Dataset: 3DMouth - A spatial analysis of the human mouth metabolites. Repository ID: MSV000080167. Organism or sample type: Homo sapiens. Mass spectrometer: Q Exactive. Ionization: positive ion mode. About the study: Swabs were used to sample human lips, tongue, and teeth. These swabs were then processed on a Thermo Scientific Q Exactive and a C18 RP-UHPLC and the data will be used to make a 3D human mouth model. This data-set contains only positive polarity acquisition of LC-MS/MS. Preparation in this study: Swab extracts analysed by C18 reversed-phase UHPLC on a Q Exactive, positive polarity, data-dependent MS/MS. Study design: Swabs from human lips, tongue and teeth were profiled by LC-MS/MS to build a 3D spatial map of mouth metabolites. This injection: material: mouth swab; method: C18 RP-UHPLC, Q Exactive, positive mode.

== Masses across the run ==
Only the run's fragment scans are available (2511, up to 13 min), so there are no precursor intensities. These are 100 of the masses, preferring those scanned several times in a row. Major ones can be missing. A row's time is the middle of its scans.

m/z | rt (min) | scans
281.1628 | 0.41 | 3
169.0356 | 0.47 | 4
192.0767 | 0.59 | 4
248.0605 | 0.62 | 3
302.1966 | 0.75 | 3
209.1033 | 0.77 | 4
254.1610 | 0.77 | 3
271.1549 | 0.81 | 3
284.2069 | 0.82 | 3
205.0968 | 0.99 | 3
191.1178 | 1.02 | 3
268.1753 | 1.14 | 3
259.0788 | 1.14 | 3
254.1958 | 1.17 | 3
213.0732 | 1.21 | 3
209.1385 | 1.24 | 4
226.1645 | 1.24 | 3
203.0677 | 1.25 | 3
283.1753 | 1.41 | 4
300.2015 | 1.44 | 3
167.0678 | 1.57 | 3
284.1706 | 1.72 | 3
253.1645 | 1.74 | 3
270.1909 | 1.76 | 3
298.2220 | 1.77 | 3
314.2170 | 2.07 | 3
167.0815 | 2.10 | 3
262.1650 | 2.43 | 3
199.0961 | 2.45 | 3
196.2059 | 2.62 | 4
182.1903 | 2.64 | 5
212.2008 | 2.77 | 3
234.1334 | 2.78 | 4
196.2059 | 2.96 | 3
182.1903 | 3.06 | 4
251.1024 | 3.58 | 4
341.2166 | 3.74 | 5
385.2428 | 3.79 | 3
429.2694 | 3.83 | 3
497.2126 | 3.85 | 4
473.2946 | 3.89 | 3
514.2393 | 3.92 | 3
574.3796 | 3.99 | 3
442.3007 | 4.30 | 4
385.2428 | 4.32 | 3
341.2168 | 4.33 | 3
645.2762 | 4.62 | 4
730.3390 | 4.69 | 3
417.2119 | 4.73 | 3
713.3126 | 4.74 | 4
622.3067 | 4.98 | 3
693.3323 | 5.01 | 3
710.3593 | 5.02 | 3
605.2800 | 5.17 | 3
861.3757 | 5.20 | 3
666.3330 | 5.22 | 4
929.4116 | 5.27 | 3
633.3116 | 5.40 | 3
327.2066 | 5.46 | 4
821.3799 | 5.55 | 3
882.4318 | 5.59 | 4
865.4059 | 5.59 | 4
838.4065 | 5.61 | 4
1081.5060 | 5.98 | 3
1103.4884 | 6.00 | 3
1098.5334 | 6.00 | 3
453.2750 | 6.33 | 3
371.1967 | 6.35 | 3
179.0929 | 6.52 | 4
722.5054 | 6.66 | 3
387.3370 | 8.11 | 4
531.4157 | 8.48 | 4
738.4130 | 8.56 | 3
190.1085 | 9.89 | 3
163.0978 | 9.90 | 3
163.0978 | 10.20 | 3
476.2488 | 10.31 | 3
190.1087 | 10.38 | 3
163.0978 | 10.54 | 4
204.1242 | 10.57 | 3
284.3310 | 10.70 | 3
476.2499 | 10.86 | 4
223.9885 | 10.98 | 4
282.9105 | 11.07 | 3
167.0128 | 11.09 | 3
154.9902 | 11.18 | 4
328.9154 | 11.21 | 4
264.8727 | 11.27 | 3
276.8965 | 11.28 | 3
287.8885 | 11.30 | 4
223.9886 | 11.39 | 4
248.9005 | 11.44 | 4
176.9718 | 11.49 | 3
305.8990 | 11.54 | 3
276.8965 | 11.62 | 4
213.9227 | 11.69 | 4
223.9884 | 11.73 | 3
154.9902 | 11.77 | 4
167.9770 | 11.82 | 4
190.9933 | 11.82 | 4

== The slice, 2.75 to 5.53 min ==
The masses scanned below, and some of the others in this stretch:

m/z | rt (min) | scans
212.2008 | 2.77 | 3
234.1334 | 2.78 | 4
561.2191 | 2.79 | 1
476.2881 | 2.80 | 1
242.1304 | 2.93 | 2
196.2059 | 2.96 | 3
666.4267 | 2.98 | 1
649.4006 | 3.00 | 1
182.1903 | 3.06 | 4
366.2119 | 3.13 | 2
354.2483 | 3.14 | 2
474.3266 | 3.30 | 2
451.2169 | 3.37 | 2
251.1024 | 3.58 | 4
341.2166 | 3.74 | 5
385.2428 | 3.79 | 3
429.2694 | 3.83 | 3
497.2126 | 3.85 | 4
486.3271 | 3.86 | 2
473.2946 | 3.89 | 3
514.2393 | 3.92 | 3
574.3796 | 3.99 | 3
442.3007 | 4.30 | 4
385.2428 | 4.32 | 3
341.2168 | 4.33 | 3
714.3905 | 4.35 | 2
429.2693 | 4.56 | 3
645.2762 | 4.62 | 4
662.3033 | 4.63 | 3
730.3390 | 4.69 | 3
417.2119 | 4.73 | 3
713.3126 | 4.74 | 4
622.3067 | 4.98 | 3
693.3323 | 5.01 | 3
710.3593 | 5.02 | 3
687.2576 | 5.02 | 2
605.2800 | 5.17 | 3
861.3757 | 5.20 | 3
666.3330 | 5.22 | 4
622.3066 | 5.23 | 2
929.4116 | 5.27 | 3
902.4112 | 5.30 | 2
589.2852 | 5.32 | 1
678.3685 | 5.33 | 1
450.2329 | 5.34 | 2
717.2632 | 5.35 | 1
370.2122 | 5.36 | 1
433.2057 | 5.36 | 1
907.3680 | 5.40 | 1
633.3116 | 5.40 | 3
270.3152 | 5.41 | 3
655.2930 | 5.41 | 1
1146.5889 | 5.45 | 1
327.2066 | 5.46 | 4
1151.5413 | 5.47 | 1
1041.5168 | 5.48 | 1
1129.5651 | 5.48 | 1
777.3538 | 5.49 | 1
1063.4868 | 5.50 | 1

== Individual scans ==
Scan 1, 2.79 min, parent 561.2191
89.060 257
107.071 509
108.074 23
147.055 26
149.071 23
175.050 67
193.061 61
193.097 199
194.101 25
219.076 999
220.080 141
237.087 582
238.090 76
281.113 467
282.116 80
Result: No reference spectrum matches. No formula scored well. Fragments with one fitting formula: 107.071 C4H11O3+, 89.060 C4H9O2+. Commonly read as 89.060 (polyethylene glycol unit), though other structures fit.

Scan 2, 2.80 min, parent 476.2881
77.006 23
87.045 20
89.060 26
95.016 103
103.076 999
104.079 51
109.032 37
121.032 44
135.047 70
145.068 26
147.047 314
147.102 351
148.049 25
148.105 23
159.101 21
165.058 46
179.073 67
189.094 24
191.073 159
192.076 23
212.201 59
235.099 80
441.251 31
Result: Best ion formula, uncertain: C20H46NO9S+.
Assigned peaks:
- 95.016 C2H7O2S+
- 103.076 C5H11O2+
- 121.032 C4H9O2S+
- 135.047 C5H11O2S+
- 147.047 C6H11O2S+
- 147.102 C7H15O3+
- 165.058 C6H13O3S+
- 179.073 C7H15O3S+
- 191.073 C8H15O3S+
- 212.201 C13H26NO+
- 235.099 C10H19O4S+

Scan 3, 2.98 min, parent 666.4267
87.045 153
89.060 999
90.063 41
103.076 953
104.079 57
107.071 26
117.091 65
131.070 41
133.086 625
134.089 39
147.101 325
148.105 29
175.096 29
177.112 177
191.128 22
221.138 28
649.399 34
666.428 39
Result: Likely COCCOCCOCCOCCOCCOCCOCCOCCOCCOCCOCCOCCOCCOCCO (C29H60O15, [M+NH4]+). Likely class: Organooxygen compounds.
Chance of each structure for C29H60O15 [M+NH4]+:
- 72% COCCOCCOCCOCCOCCOCCOCCOCCOCCOCCOCCOCCOCCOCCO
- 28% not listed
Assigned peaks:
- 87.045 C4H7O2+
- 89.060 C4H9O2+
- 103.076 C5H11O2+ from *CCOCCOC
- 117.091 C6H13O2+
- 131.070 C6H11O3+
- 147.101 C7H15O3+ from *CCOCCOCCOC
- 177.112 C8H17O4+
- 666.428 C29H64NO15+ precursor

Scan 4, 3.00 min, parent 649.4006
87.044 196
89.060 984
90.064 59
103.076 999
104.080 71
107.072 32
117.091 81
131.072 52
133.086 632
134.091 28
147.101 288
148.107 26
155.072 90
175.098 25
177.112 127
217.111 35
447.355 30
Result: Elutes with scan 3, and the two masses fit one molecule, C29H60O15, as [M+NH4]+ there and [M+H]+ here. Tentatively COCCOCCOCCOCCOCCOCCOCCOCCOCCOCCOCCOCCOCCOCCO or a related isomer (C29H60O15, [M+H]+).
Chance of each structure for C29H60O15 [M+H]+:
- 40% COCCOCCOCCOCCOCCOCCOCCOCCOCCOCCOCCOCCOCCOCCO
- 60% not listed
Assigned peaks:
- 87.044 C4H7O2+
- 89.060 C4H9O2+
- 103.076 C5H11O2+
- 117.091 C6H13O2+
- 131.072 C6H11O3+
- 147.101 C7H15O3+
- 177.112 C8H17O4+

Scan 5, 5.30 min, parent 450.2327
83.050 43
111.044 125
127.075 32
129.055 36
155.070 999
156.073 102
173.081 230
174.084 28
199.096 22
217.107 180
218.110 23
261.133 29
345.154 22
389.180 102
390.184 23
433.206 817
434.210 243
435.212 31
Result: Likely 1,4,7,14,17,20-hexaoxacyclohexacosane-8,13,21,26-tetrone, O=C1CCCCC(=O)OCCOCCOC(=O)CCCCC(=O)OCCOCCO1 (C20H32O10, [M+NH4]+). Likely class: Carboxylic acids and derivatives.
Chance of each structure for C20H32O10 [M+NH4]+:
- 74% 1,4,7,14,17,20-hexaoxacyclohexacosane-8,13,21,26-tetrone, O=C1CCCCC(=O)OCCOCCOC(=O)CCCCC(=O)OCCOCCO1
- 26% not listed
Assigned peaks:
- 83.050 C5H7O+
- 111.044 C6H7O2+
- 173.081 C8H13O4+
- 217.107 C10H17O5+
- 389.180 C18H29O9+ loss of C2H7NO
- 433.206 C20H33O10+ loss of NH3

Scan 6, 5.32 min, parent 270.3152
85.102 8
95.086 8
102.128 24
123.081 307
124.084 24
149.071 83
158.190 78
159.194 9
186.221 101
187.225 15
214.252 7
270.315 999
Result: The ion is C18H40N+.

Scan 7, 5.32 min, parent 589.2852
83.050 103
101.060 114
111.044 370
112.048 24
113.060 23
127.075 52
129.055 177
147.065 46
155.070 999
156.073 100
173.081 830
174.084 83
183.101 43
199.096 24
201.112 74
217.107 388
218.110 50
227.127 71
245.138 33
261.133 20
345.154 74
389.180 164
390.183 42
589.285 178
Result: Best ion formula, uncertain: C28H45O13+.
Assigned peaks:
- 83.050 C5H7O+
- 101.060 C5H9O2+
- 111.044 C6H7O2+
- 127.075 C7H11O2+
- 129.055 C6H9O3+
- 147.065 C6H11O4+
- 173.081 C8H13O4+
- 183.101 C10H15O3+
- 201.112 C10H17O4+
- 217.107 C10H17O5+
- 227.127 C12H19O4+
- 345.154 C16H25O8+
- 389.180 C18H29O9+
- 589.285 C28H45O13+ precursor

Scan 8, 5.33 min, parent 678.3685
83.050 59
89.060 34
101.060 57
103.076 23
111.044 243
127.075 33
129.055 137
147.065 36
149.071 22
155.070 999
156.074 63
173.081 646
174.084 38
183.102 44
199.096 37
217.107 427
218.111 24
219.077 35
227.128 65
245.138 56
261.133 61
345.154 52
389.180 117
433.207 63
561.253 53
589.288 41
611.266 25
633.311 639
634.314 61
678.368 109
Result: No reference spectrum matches. Formula candidates: C32H56NO14+ 0.28. Neutral losses: C2H7N to 633.311.

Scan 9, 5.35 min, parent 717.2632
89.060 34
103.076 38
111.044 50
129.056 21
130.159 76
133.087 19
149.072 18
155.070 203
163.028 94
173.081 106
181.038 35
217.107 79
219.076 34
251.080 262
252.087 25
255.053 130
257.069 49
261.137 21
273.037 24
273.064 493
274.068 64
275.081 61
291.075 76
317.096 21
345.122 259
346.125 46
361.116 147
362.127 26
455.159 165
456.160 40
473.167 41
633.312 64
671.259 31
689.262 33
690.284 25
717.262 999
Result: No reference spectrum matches. Formula candidates: C38H41N2O12+ 0.10. Fragments with one fitting formula: 130.159 C8H20N+, 89.060 C4H9O2+.

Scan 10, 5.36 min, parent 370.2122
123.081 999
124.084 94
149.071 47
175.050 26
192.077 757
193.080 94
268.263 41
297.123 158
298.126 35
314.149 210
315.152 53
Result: Ion C21H28N3O3+, likely [M+H]+ of C21H27N3O3; structure open.
Assigned peaks:
- 123.081 C8H11O+
- 149.071 C8H9N2O+
- 192.077 C9H10N3O2+ loss of C12H18O
- 297.123 C17H17N2O3+ loss of C4H11N
- 314.149 C17H20N3O3+ loss of C4H8

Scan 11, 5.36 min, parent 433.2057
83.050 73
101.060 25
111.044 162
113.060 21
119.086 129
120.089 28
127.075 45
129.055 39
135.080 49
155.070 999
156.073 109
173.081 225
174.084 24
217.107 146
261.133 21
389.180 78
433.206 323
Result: Tentatively 1,4,7,14,17,20-hexaoxacyclohexacosane-8,13,21,26-tetrone, O=C1CCCCC(=O)OCCOCCOC(=O)CCCCC(=O)OCCOCCO1 (C20H32O10, [M+H]+). Likely class: Carboxylic acids and derivatives.
Chance of each structure for C20H32O10 [M+H]+:
- 67% 1,4,7,14,17,20-hexaoxacyclohexacosane-8,13,21,26-tetrone, O=C1CCCCC(=O)OCCOCCOC(=O)CCCCC(=O)OCCOCCO1
- 33% not listed
Assigned peaks:
- 83.050 C5H7O+
- 111.044 C6H7O2+
- 119.086 C9H11+
- 127.075 C7H11O2+
- 135.080 C9H11O+
- 173.081 C8H13O4+
- 217.107 C10H17O5+
- 389.180 C18H29O9+ loss of C2H4O
- 433.206 C20H33O10+ precursor

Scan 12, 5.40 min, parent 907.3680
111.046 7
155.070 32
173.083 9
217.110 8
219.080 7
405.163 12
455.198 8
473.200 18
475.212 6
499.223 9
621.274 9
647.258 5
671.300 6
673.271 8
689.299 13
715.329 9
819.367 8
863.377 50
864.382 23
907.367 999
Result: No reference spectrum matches. No formula scored well. Neutral losses: CO2 to 863.377. Fragments with one fitting formula: 111.046 C6H7O2+.

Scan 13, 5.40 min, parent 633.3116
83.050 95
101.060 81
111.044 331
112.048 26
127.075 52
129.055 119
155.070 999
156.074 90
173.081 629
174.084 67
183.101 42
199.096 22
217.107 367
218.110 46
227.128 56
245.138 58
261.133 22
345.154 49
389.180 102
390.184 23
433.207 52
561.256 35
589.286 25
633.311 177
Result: Best ion formula, uncertain: C30H49O14+.
Assigned peaks:
- 83.050 C5H7O+
- 101.060 C5H9O2+
- 111.044 C6H7O2+
- 127.075 C7H11O2+
- 129.055 C6H9O3+
- 173.081 C8H13O4+
- 183.101 C10H15O3+
- 217.107 C10H17O5+
- 227.128 C12H19O4+
- 245.138 C12H21O5+
- 345.154 C16H25O8+
- 389.180 C18H29O9+
- 433.207 C20H33O10+
- 633.311 C30H49O14+ precursor

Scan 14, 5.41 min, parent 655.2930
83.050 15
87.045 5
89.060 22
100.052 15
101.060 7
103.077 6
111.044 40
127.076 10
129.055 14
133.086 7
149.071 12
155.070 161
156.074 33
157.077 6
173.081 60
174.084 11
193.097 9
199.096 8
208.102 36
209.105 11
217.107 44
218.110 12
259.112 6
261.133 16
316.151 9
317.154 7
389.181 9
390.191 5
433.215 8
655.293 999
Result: Ion C30H48NaO14+, likely [M+Na]+ of C30H48O14; structure open. Another ion of the same compound would help confirm this.
Assigned peaks:
- 83.050 C5H7O+
- 89.060 C4H9O2+
- 101.060 C5H9O2+
- 111.044 C6H7O2+
- 127.076 C7H11O2+
- 129.055 C6H9O3+
- 173.081 C8H13O4+
- 655.293 C30H48NaO14+ precursor

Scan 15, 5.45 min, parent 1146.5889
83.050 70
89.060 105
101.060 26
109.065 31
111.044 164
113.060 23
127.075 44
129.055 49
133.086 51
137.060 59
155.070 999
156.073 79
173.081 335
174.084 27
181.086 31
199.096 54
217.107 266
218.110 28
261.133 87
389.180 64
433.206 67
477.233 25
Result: Ion C52H92NO26+, likely [2M+NH4]+ of C26H44O13; structure open. Another ion of the same compound would help confirm this.
Assigned peaks:
- 83.050 C5H7O+
- 89.060 C4H9O2+
- 111.044 C6H7O2+
- 127.075 C7H11O2+
- 129.055 C6H9O3+
- 137.060 C8H9O2+
- 173.081 C8H13O4+
- 199.096 C10H15O4+
- 217.107 C10H17O5+
- 261.133 C12H21O6+
- 389.180 C18H29O9+
- 433.206 C20H33O10+

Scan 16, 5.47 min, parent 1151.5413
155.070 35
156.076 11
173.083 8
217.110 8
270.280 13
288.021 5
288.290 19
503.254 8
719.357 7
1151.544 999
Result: Appears at about the same time as scan 15, and together they fit one molecule, C26H44O13, as [2M+NH4]+ there and [2M+Na]+ here. So this ion is probably C52H88NaO26+.

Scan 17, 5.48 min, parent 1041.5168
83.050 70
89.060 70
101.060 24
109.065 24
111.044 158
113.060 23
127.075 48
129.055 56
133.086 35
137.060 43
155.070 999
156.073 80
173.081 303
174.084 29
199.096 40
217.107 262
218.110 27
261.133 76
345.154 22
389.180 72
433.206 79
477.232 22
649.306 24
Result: Best ion formula, uncertain: C48H81O24+. Another ion of the same compound would help confirm this.
Assigned peaks:
- 83.050 C5H7O+
- 89.060 C4H9O2+
- 111.044 C6H7O2+
- 127.075 C7H11O2+
- 129.055 C6H9O3+
- 137.060 C8H9O2+
- 173.081 C8H13O4+
- 199.096 C10H15O4+
- 217.107 C10H17O5+
- 261.133 C12H21O6+
- 389.180 C18H29O9+
- 433.206 C20H33O10+

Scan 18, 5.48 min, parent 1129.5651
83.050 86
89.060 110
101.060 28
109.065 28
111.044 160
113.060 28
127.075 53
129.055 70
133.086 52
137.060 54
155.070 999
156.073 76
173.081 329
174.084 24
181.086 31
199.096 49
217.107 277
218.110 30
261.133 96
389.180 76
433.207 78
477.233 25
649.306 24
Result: Appears at about the same time as scan 15, and the two masses fit one molecule, C26H44O13, as [2M+NH4]+ there and [2M+H]+ here. The ion is then C52H89O26+.
Assigned peaks:
- 83.050 C5H7O+
- 89.060 C4H9O2+
- 111.044 C6H7O2+
- 127.075 C7H11O2+
- 129.055 C6H9O3+
- 137.060 C8H9O2+
- 173.081 C8H13O4+
- 199.096 C10H15O4+
- 217.107 C10H17O5+
- 261.133 C12H21O6+
- 389.180 C18H29O9+
- 433.207 C20H33O10+

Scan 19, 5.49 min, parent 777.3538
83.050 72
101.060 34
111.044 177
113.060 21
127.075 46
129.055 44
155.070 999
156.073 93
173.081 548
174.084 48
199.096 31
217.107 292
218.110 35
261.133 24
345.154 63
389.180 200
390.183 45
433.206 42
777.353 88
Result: Ion C36H57O18+, likely [2M+H]+ of C18H28O9; structure open. Another ion of the same compound would help confirm this.
Assigned peaks:
- 83.050 C5H7O+
- 111.044 C6H7O2+
- 127.075 C7H11O2+
- 129.055 C6H9O3+
- 173.081 C8H13O4+
- 217.107 C10H17O5+
- 345.154 C16H25O8+
- 389.180 C18H29O9+
- 433.206 C20H33O10+
- 777.353 C36H57O18+ precursor

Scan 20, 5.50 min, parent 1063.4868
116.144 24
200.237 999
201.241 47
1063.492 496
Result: Best ion formula, uncertain: C48H80NaO24+. Another ion of the same compound would help confirm this. Much of the strong signal is not assigned to this ion.

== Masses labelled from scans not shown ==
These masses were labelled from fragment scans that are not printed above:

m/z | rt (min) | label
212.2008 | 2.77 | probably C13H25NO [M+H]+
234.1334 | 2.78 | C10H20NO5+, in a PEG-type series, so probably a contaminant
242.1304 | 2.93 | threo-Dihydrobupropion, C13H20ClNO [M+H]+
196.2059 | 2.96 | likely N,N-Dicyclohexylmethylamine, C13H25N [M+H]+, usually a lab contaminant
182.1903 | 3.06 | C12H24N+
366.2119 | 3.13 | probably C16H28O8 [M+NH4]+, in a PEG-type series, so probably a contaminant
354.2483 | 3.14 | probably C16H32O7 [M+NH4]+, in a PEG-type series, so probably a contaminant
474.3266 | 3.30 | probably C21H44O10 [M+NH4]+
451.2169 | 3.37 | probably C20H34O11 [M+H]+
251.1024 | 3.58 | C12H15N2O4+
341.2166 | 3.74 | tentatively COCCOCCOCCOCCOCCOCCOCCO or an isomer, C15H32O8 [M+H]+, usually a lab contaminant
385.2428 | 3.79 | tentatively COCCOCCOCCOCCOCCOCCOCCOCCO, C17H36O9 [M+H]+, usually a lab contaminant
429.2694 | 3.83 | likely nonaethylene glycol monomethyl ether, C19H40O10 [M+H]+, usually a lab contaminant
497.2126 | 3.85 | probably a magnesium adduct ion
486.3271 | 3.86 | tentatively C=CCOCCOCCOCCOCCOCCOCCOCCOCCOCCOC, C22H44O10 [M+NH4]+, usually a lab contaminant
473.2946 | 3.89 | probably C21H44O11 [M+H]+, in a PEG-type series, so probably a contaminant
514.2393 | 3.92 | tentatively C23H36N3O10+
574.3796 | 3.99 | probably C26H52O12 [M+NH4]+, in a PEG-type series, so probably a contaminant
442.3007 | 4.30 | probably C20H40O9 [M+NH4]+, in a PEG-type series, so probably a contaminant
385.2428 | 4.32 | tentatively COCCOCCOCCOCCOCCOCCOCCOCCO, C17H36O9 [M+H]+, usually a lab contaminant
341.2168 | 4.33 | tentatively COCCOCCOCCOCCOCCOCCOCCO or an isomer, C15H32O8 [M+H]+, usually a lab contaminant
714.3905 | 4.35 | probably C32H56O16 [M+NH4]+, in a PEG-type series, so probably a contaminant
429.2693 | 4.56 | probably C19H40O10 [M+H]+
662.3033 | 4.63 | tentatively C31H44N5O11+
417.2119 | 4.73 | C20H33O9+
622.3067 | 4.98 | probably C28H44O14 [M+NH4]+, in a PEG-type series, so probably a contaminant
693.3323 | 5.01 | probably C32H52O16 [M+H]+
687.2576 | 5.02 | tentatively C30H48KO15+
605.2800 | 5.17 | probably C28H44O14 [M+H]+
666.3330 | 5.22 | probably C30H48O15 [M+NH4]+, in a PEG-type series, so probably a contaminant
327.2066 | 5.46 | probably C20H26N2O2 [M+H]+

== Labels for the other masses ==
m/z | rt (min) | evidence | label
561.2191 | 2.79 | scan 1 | unassigned
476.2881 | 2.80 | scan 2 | tentatively C20H46NO9S+, in a PEG-type series, so probably a contaminant
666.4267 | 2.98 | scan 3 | likely COCCOCCOCCOCCOCCOCCOCCOCCOCCOCCOCCOCCOCCOCCO, C29H60O15 [M+NH4]+, usually a lab contaminant
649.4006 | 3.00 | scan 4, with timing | probably [M+H]+ of the molecule that gives 666.4267 (likely COCCOCCOCCOCCOCCOCCOCCOCCOCCOCCOCCOCCOCCOCCO), usually a lab contaminant
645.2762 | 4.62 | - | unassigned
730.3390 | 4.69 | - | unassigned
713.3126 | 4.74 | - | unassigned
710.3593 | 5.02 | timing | probably [M+NH4]+ of the molecule that gives 693.3323 (C32H52O16)
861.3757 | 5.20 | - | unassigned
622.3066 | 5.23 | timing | probably [M+NH4]+ of the molecule that gives 605.2800 (C28H44O14)
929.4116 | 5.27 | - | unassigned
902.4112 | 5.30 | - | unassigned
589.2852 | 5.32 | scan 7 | tentatively C28H45O13+
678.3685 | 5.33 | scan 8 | unassigned
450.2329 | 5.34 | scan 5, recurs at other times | likely 1,4,7,14,17,20-hexaoxacyclohexacosane-8,13,21,26-tetrone, C20H32O10 [M+NH4]+, usually a lab contaminant (perhaps background, or a peak's tail)
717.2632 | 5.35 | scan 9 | unassigned
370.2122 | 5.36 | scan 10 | probably C21H27N3O3 [M+H]+
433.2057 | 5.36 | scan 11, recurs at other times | tentatively 1,4,7,14,17,20-hexaoxacyclohexacosane-8,13,21,26-tetrone, C20H32O10 [M+H]+, usually a lab contaminant (perhaps background, or a peak's tail)
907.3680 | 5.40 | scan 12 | unassigned
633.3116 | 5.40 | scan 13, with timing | probably [M+H]+ of the molecule that gives 655.2930 (C30H48O14)
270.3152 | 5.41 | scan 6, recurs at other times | probably C18H40N+ (perhaps background, or a peak's tail)
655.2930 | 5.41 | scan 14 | probably C30H48O14 [M+Na]+
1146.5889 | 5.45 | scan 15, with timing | probably [2M+NH4]+ of the molecule that gives 1129.5651 (C26H44O13)
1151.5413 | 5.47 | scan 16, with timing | probably [2M+Na]+ of the molecule that gives 1129.5651 (C26H44O13)
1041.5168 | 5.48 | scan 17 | tentatively C48H81O24+
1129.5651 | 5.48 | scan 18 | probably C26H44O13 [2M+H]+
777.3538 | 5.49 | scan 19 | probably C18H28O9 [2M+H]+
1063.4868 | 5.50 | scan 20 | tentatively C48H80NaO24+ (the spectrum may be mixed)

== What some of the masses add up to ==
- At 2.98 min, 2 masses probably come from one molecule, likely COCCOCCOCCOCCOCCOCCOCCOCCOCCOCCOCCOCCOCCOCCO (C29H60O15), usually a lab contaminant: 666.4267 [M+NH4]+ and 649.4006 [M+H]+.
- At 5.01 min, 2 masses probably come from one molecule, C32H52O16: 693.3323 [M+H]+ and 710.3593 [M+NH4]+.
- At 5.17 min, 2 masses probably come from one molecule, C28H44O14: 605.2800 [M+H]+ and 622.3066 [M+NH4]+.
- At 5.41 min, 2 masses probably come from one molecule, C30H48O14: 655.2930 [M+Na]+ and 633.3116 [M+H]+.
- At 5.48 min, 3 masses probably come from one molecule, C26H44O13: 1129.5651 [2M+H]+, 1151.5413 [2M+Na]+ and 1146.5889 [2M+NH4]+.